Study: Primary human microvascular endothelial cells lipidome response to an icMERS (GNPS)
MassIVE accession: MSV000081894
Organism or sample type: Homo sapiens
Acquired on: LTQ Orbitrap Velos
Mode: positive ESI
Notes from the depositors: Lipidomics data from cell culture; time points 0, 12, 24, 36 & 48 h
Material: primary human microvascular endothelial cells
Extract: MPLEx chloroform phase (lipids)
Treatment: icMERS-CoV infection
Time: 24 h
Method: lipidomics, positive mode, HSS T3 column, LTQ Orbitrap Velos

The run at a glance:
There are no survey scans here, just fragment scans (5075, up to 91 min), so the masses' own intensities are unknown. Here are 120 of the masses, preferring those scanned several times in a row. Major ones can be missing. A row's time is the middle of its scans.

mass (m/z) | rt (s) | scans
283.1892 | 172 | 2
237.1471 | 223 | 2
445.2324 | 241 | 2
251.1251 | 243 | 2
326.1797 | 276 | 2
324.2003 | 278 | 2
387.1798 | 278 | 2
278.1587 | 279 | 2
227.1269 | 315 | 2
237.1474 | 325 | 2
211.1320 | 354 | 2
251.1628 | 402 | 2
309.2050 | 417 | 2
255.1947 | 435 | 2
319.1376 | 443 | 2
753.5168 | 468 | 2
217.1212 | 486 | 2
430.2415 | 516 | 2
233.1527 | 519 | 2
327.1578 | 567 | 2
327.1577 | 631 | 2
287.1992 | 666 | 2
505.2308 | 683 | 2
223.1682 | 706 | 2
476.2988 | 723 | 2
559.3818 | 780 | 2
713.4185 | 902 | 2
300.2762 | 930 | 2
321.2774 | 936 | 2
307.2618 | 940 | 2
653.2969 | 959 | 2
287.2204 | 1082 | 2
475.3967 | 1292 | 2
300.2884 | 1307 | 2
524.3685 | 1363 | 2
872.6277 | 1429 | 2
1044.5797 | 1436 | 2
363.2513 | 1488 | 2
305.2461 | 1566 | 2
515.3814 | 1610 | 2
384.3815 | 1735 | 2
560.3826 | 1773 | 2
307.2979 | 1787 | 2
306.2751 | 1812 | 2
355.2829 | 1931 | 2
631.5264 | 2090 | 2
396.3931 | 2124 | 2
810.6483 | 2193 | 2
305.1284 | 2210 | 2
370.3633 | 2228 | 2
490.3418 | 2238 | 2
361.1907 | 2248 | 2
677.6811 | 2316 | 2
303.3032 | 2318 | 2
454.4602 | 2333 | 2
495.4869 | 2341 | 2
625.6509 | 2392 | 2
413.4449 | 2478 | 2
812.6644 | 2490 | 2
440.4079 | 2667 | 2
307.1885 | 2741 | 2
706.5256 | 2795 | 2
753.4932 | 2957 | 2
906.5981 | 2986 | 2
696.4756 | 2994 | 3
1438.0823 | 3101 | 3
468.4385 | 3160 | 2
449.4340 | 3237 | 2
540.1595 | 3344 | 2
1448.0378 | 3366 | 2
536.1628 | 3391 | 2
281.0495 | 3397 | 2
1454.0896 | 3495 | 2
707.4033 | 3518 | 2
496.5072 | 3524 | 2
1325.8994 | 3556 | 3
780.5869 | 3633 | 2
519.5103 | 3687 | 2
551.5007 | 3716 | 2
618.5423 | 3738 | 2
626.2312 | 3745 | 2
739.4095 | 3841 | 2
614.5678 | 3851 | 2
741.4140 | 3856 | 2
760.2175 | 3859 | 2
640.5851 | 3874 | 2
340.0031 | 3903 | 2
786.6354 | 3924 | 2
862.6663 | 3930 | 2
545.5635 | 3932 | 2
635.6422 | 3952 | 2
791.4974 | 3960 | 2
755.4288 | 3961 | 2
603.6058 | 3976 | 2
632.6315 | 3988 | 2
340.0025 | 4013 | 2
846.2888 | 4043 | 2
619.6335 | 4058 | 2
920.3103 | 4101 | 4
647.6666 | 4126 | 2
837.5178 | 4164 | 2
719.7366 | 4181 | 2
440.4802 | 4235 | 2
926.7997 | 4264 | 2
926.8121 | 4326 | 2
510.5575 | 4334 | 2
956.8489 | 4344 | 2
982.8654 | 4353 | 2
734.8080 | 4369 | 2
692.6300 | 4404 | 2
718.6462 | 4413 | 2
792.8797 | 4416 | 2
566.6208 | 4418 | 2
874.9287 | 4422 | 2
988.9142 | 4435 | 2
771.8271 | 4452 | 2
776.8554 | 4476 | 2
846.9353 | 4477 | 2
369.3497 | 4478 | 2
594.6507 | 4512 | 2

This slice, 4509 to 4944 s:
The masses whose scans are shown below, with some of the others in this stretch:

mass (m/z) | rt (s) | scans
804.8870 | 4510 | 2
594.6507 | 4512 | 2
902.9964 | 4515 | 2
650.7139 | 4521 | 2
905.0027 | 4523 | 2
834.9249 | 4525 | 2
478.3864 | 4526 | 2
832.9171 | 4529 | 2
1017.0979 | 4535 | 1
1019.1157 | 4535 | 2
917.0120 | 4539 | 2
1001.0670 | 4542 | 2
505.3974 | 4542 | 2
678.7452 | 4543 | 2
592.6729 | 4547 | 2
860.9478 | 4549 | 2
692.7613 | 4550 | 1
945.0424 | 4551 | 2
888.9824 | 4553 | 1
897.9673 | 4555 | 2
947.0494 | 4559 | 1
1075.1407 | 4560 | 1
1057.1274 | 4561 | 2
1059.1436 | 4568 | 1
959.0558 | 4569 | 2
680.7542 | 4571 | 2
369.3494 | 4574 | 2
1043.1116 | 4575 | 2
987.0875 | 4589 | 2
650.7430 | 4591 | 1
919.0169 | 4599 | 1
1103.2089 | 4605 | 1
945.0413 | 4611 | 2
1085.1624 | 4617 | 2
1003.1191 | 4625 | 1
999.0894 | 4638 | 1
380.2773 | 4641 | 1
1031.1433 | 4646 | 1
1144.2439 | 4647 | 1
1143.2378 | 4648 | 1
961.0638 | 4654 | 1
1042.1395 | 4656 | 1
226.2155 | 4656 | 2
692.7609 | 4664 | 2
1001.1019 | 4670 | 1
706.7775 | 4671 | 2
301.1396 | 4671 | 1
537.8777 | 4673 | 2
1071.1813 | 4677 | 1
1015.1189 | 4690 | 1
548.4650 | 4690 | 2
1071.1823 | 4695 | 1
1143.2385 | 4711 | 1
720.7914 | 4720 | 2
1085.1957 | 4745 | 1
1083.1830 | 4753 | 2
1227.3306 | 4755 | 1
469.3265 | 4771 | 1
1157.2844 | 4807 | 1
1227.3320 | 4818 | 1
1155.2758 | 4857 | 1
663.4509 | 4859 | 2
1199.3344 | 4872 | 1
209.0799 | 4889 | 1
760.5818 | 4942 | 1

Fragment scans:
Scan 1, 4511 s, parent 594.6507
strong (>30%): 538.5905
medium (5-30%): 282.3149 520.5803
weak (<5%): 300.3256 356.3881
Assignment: Best ion formula, uncertain: C40H84NO+.
Peak formulas, by exact mass:
m/z 538.5905 C36H76NO+ loss of C4H8
m/z 520.5803 C36H74N+ loss of C4H10O
m/z 282.3149 C19H40N+
Chance of each structure for C40H83NO [M+H]+:
0.05 CCCCCCCCCCCCCCCCCC[N+]([O-])(CCCCCCCCCCCCCCCCCC)C(C)(C)C (in silico)
0.05 N-butyl-N-octadecyloctadecan-1-amine oxide, CCCCCCCCCCCCCCCCCC[N+]([O-])(CCCC)CCCCCCCCCCCCCCCCCC
0.90 none of these

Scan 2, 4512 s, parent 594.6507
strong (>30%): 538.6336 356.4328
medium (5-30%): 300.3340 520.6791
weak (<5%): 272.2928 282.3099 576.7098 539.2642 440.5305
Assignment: Best ion formula, uncertain: C40H84NO+. This scan alone may not settle the call.

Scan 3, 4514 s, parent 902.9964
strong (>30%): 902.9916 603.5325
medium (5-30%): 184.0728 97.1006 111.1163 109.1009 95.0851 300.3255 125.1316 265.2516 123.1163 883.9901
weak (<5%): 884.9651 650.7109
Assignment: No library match. No confident formula. Small ions: 125.1316 C9H17+, 123.1163 C9H15+, 111.1163 C8H15+, 109.1009 C8H13+, 97.1006 C7H13+, 95.0851 C7H11+.

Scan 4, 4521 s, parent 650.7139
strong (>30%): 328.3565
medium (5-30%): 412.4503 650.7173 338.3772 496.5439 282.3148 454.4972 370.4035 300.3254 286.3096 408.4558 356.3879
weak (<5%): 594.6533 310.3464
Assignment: Best ion formula, uncertain: C44H92NO+.
Peak formulas, by exact mass:
m/z 650.7173 C44H92NO+ precursor
m/z 594.6533 C40H84NO+ loss of C4H8
m/z 496.5439 C33H70NO+
m/z 454.4972 C30H64NO+
m/z 412.4503 C27H58NO+
m/z 408.4558 C28H58N+
m/z 370.4035 C24H52NO+
m/z 356.3879 C23H50NO+
m/z 338.3772 C23H48N+
m/z 328.3565 C21H46NO+
m/z 300.3254 C19H42NO+
m/z 286.3096 C18H40NO+
m/z 282.3148 C19H40N+

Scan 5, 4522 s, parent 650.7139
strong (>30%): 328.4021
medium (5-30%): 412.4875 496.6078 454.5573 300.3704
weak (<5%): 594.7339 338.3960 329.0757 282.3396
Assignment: Best ion formula, uncertain: C44H92NO+. This scan alone may not settle the call. Much of the strong signal is not assigned to this ion.

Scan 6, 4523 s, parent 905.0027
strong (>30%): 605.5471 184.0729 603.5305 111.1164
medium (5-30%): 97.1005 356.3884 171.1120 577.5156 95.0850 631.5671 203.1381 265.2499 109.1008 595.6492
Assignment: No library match. No confident formula. Small ions: 171.1120 C8H15N2O2+, 111.1164 C8H15+, 109.1008 C8H13+, 97.1005 C7H13+, 95.0850 C7H11+.

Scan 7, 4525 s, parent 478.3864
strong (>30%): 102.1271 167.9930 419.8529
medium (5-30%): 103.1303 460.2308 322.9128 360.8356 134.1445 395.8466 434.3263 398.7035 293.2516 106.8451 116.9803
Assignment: Best ion formula, uncertain: C29H52NO4+. This scan alone may not settle the call.

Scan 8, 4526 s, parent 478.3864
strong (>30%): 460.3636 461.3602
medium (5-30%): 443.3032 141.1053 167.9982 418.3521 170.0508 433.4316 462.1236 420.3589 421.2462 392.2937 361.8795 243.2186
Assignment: Best ion formula, uncertain: C29H52NO4+. This scan alone may not settle the call.

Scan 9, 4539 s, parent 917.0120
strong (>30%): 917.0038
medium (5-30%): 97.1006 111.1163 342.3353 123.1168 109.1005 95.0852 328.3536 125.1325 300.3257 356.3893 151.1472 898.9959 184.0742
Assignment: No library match. No confident formula. Small ions: 151.1472 C11H19+, 125.1325 C9H17+, 123.1168 C9H15+, 111.1163 C8H15+, 109.1005 C8H13+, 97.1006 C7H13+, 95.0852 C7H11+.

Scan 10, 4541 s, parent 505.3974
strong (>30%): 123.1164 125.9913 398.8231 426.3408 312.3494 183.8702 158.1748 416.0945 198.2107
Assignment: Best ion formula, uncertain: C30H53N2O4+. This scan alone may not settle the call.

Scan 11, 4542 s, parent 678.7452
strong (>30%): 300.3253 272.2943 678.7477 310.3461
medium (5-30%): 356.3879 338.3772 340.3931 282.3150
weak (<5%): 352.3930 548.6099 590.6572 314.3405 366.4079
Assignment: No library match. Ranked ion formulas (unconfirmed): C46H96NO+ 0.63. Under C46H96NO+: fragments: 356.3879 C23H50NO+, 340.3931 C23H50N+, 338.3772 C23H48N+, 310.3461 C21H44N+, 300.3253 C19H42NO+, 282.3150 C19H40N+, 272.2943 C17H38NO+.

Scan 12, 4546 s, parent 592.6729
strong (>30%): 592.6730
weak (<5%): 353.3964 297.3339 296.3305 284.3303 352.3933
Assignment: Best ion formula, uncertain: C41H86N+. This scan alone may not settle the call.
Peak formulas, by exact mass:
m/z 592.6730 C41H86N+ precursor
m/z 352.3933 C24H50N+
m/z 296.3305 C20H42N+
m/z 284.3303 C19H42N+
Chance of each structure for C41H86N [M]+:
0.13 docosyl-heptadecyl-dimethylazanium, CCCCCCCCCCCCCCCCCCCCCC[N+](C)(C)CCCCCCCCCCCCCCCCC
0.10 butyl-methyl-dioctadecylazanium, CCCCCCCCCCCCCCCCCC[N+](C)(CCCC)CCCCCCCCCCCCCCCCCC
0.77 none of these

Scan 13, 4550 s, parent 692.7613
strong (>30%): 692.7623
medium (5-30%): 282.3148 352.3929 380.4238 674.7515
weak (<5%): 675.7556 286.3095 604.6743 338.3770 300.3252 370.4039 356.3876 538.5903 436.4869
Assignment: Formula C47H97NO ([M+H]+), rings plus double bonds: 0. No structure assigned.
Peak formulas, by exact mass:
m/z 692.7623 C47H98NO+ precursor
m/z 674.7515 C47H96N+ loss of H2O
m/z 604.6743 C42H86N+ loss of C5H12O
m/z 538.5903 C36H76NO+
m/z 436.4869 C30H62N+
m/z 380.4238 C26H54N+
m/z 370.4039 C24H52NO+
m/z 356.3876 C23H50NO+
m/z 352.3929 C24H50N+
m/z 338.3770 C23H48N+
m/z 300.3252 C19H42NO+
m/z 286.3095 C18H40NO+
m/z 282.3148 C19H40N+

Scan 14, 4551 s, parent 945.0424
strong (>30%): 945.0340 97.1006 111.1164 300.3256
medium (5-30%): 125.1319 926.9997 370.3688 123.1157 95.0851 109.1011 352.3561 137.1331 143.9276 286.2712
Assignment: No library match. No confident formula. Small ions: 125.1319 C9H17+, 111.1164 C8H15+, 109.1011 C8H13+, 97.1006 C7H13+, 95.0851 C7H11+.

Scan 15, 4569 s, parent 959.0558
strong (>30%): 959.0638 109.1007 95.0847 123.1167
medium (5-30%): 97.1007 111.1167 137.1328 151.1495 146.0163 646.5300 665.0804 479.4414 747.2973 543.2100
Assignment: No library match. No confident formula. Small ions: 123.1167 C9H15+, 111.1167 C8H15+, 109.1007 C8H13+, 97.1007 C7H13+, 95.0847 C7H11+.

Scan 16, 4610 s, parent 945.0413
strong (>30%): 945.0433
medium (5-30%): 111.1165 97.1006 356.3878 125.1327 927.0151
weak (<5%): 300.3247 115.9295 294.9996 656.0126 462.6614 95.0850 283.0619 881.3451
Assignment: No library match. No confident formula. Small ions: 125.1327 C9H17+, 111.1165 C8H15+, 97.1006 C7H13+, 95.0850 C7H11+.

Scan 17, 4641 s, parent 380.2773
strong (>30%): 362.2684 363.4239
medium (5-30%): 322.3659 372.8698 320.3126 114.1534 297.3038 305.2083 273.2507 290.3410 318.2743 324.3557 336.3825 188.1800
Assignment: Ion formula C22H38NO4+; adduct and structure open.
Peak formulas, by exact mass:
m/z 362.2684 C22H36NO3+ loss of H2O

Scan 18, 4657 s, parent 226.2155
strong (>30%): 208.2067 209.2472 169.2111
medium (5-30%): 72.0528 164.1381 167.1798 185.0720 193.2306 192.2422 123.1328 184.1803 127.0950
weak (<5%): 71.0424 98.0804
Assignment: Best ion formula, uncertain: C14H28NO+.

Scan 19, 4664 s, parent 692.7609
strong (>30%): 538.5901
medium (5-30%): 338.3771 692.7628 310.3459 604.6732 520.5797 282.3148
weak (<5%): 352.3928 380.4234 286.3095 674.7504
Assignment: Likely inorganic or metal-containing ion. This scan alone may not settle the call.

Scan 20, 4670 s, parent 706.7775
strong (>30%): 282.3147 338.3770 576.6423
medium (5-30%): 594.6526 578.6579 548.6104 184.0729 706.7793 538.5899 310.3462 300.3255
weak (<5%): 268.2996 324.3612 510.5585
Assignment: Best ion formula, uncertain: C48H100NO+.
Peak formulas, by exact mass:
m/z 706.7793 C48H100NO+ precursor
m/z 594.6526 C40H84NO+
m/z 578.6579 C40H84N+
m/z 576.6423 C40H82N+
m/z 548.6104 C38H78N+
m/z 538.5899 C36H76NO+
m/z 338.3770 C23H48N+
m/z 324.3612 C22H46N+
m/z 310.3462 C21H44N+
m/z 300.3255 C19H42NO+
m/z 282.3147 C19H40N+
m/z 268.2996 C18H38N+

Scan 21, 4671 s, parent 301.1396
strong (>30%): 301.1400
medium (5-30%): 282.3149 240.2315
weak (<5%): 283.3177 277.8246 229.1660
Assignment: Best ion formula, uncertain: C16H22NaO4+.

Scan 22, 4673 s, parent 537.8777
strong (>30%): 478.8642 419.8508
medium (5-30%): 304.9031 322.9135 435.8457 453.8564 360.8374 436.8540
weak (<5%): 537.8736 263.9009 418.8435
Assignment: Likely inorganic or metal-containing ion.

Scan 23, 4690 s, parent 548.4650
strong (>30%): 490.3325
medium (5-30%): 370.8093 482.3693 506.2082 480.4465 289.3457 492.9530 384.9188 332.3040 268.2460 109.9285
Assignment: Best ion formula, uncertain: C34H62NO4+. This scan alone may not settle the call.

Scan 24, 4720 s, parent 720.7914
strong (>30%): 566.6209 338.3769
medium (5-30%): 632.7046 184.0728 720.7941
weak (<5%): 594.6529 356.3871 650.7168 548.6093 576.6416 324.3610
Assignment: Best ion formula, uncertain: C49H102NO+.
Peak formulas, by exact mass:
m/z 720.7941 C49H102NO+ precursor
m/z 632.7046 C44H90N+ loss of C5H12O
m/z 594.6529 C40H84NO+
m/z 566.6209 C38H80NO+
m/z 356.3871 C23H50NO+
m/z 338.3769 C23H48N+

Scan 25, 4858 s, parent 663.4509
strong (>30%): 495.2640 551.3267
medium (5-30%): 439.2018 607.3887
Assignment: [M+H]+, C42H63O4P, O(c1ccc(C(C)(C)C)cc1C(C)(C)C)P(=O)(Oc1ccc(C(C)(C)C)cc1C(C)(C)C)Oc1ccc(C(C)(C)C)cc1C(C)(C)C, Tris(2,4-di-tert-butylphenyl)phosphate [level 2]. (Organic acids and derivatives / Organic phosphoric acids and derivatives).
Peak formulas, by exact mass:
m/z 607.3887 C38H56O4P+ loss of C4H8
m/z 551.3267 C34H48O4P+
m/z 495.2640 C30H40O4P+
m/z 439.2018 C26H32O4P+

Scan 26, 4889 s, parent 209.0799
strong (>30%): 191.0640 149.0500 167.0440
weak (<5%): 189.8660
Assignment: Best ion formula, uncertain: C11H13O4+. Much of the strong signal is not assigned to this ion.

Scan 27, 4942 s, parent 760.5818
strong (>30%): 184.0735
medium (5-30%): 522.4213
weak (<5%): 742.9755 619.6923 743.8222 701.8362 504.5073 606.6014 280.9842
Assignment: Level 3: PC 34:1 | C42H82NO8P | [M+H]+. Only the total of carbons and double bonds is known.
Peak formulas, by exact mass:
m/z 184.0735 C5H15NO4P+

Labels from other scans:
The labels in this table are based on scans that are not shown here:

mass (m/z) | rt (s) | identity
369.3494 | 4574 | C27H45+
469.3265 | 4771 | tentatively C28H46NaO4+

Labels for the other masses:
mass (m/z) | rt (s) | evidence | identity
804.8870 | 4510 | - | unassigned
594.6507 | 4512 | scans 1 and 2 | tentatively C40H84NO+
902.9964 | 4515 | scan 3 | unassigned
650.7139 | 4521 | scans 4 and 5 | tentatively C44H92NO+
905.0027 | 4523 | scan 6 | unassigned
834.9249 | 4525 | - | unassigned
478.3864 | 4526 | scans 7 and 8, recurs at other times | tentatively C29H52NO4+ (perhaps background, or a peak's tail)
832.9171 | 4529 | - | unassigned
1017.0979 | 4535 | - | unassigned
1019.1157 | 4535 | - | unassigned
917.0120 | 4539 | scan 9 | unassigned
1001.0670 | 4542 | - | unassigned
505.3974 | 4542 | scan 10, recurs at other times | tentatively C30H53N2O4+ (perhaps background, or a peak's tail)
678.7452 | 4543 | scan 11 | unassigned
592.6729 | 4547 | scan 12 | tentatively C41H86N+
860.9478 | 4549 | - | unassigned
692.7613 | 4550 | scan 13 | probably C47H97NO [M+H]+
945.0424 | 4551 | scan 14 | unassigned
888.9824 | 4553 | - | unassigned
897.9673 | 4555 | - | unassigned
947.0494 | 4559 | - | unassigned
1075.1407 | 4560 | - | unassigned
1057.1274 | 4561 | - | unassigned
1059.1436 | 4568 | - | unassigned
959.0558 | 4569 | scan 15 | unassigned
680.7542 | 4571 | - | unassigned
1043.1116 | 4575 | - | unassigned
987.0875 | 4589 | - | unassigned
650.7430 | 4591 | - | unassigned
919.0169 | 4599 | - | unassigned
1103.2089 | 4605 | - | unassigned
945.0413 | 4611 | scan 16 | unassigned
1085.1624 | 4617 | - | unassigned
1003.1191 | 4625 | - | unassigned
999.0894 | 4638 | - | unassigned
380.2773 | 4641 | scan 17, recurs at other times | C22H38NO4+ (perhaps background, or a peak's tail)
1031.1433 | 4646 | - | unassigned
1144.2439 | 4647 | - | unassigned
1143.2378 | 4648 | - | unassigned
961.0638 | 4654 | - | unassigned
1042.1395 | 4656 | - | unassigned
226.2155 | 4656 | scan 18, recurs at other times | tentatively C14H28NO+ (perhaps background, or a peak's tail)
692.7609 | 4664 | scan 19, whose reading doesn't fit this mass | unassigned
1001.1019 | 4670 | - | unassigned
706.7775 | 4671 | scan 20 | tentatively C48H100NO+
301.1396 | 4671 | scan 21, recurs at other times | tentatively C16H22NaO4+ (perhaps background, or a peak's tail)
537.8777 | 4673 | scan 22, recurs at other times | probably an inorganic or metal-containing ion (perhaps background, or a peak's tail)
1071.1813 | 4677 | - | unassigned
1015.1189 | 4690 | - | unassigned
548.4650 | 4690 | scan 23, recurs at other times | tentatively C34H62NO4+ (perhaps background, or a peak's tail)
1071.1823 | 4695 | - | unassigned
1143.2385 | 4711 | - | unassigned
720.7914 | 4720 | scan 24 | tentatively C49H102NO+
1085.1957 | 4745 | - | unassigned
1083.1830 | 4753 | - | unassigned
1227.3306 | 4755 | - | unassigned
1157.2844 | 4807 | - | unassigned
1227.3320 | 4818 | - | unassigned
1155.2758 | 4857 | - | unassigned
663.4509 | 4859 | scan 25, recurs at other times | putatively Tris(2,4-di-tert-butylphenyl)phosphate, C42H63O4P [M+H]+, usually a lab contaminant (perhaps background, or a peak's tail)
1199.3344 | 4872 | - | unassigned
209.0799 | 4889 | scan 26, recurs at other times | tentatively C11H13O4+ (the spectrum may be mixed) (perhaps background, or a peak's tail)
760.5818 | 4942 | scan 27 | PC 34:1, C42H82NO8P [M+H]+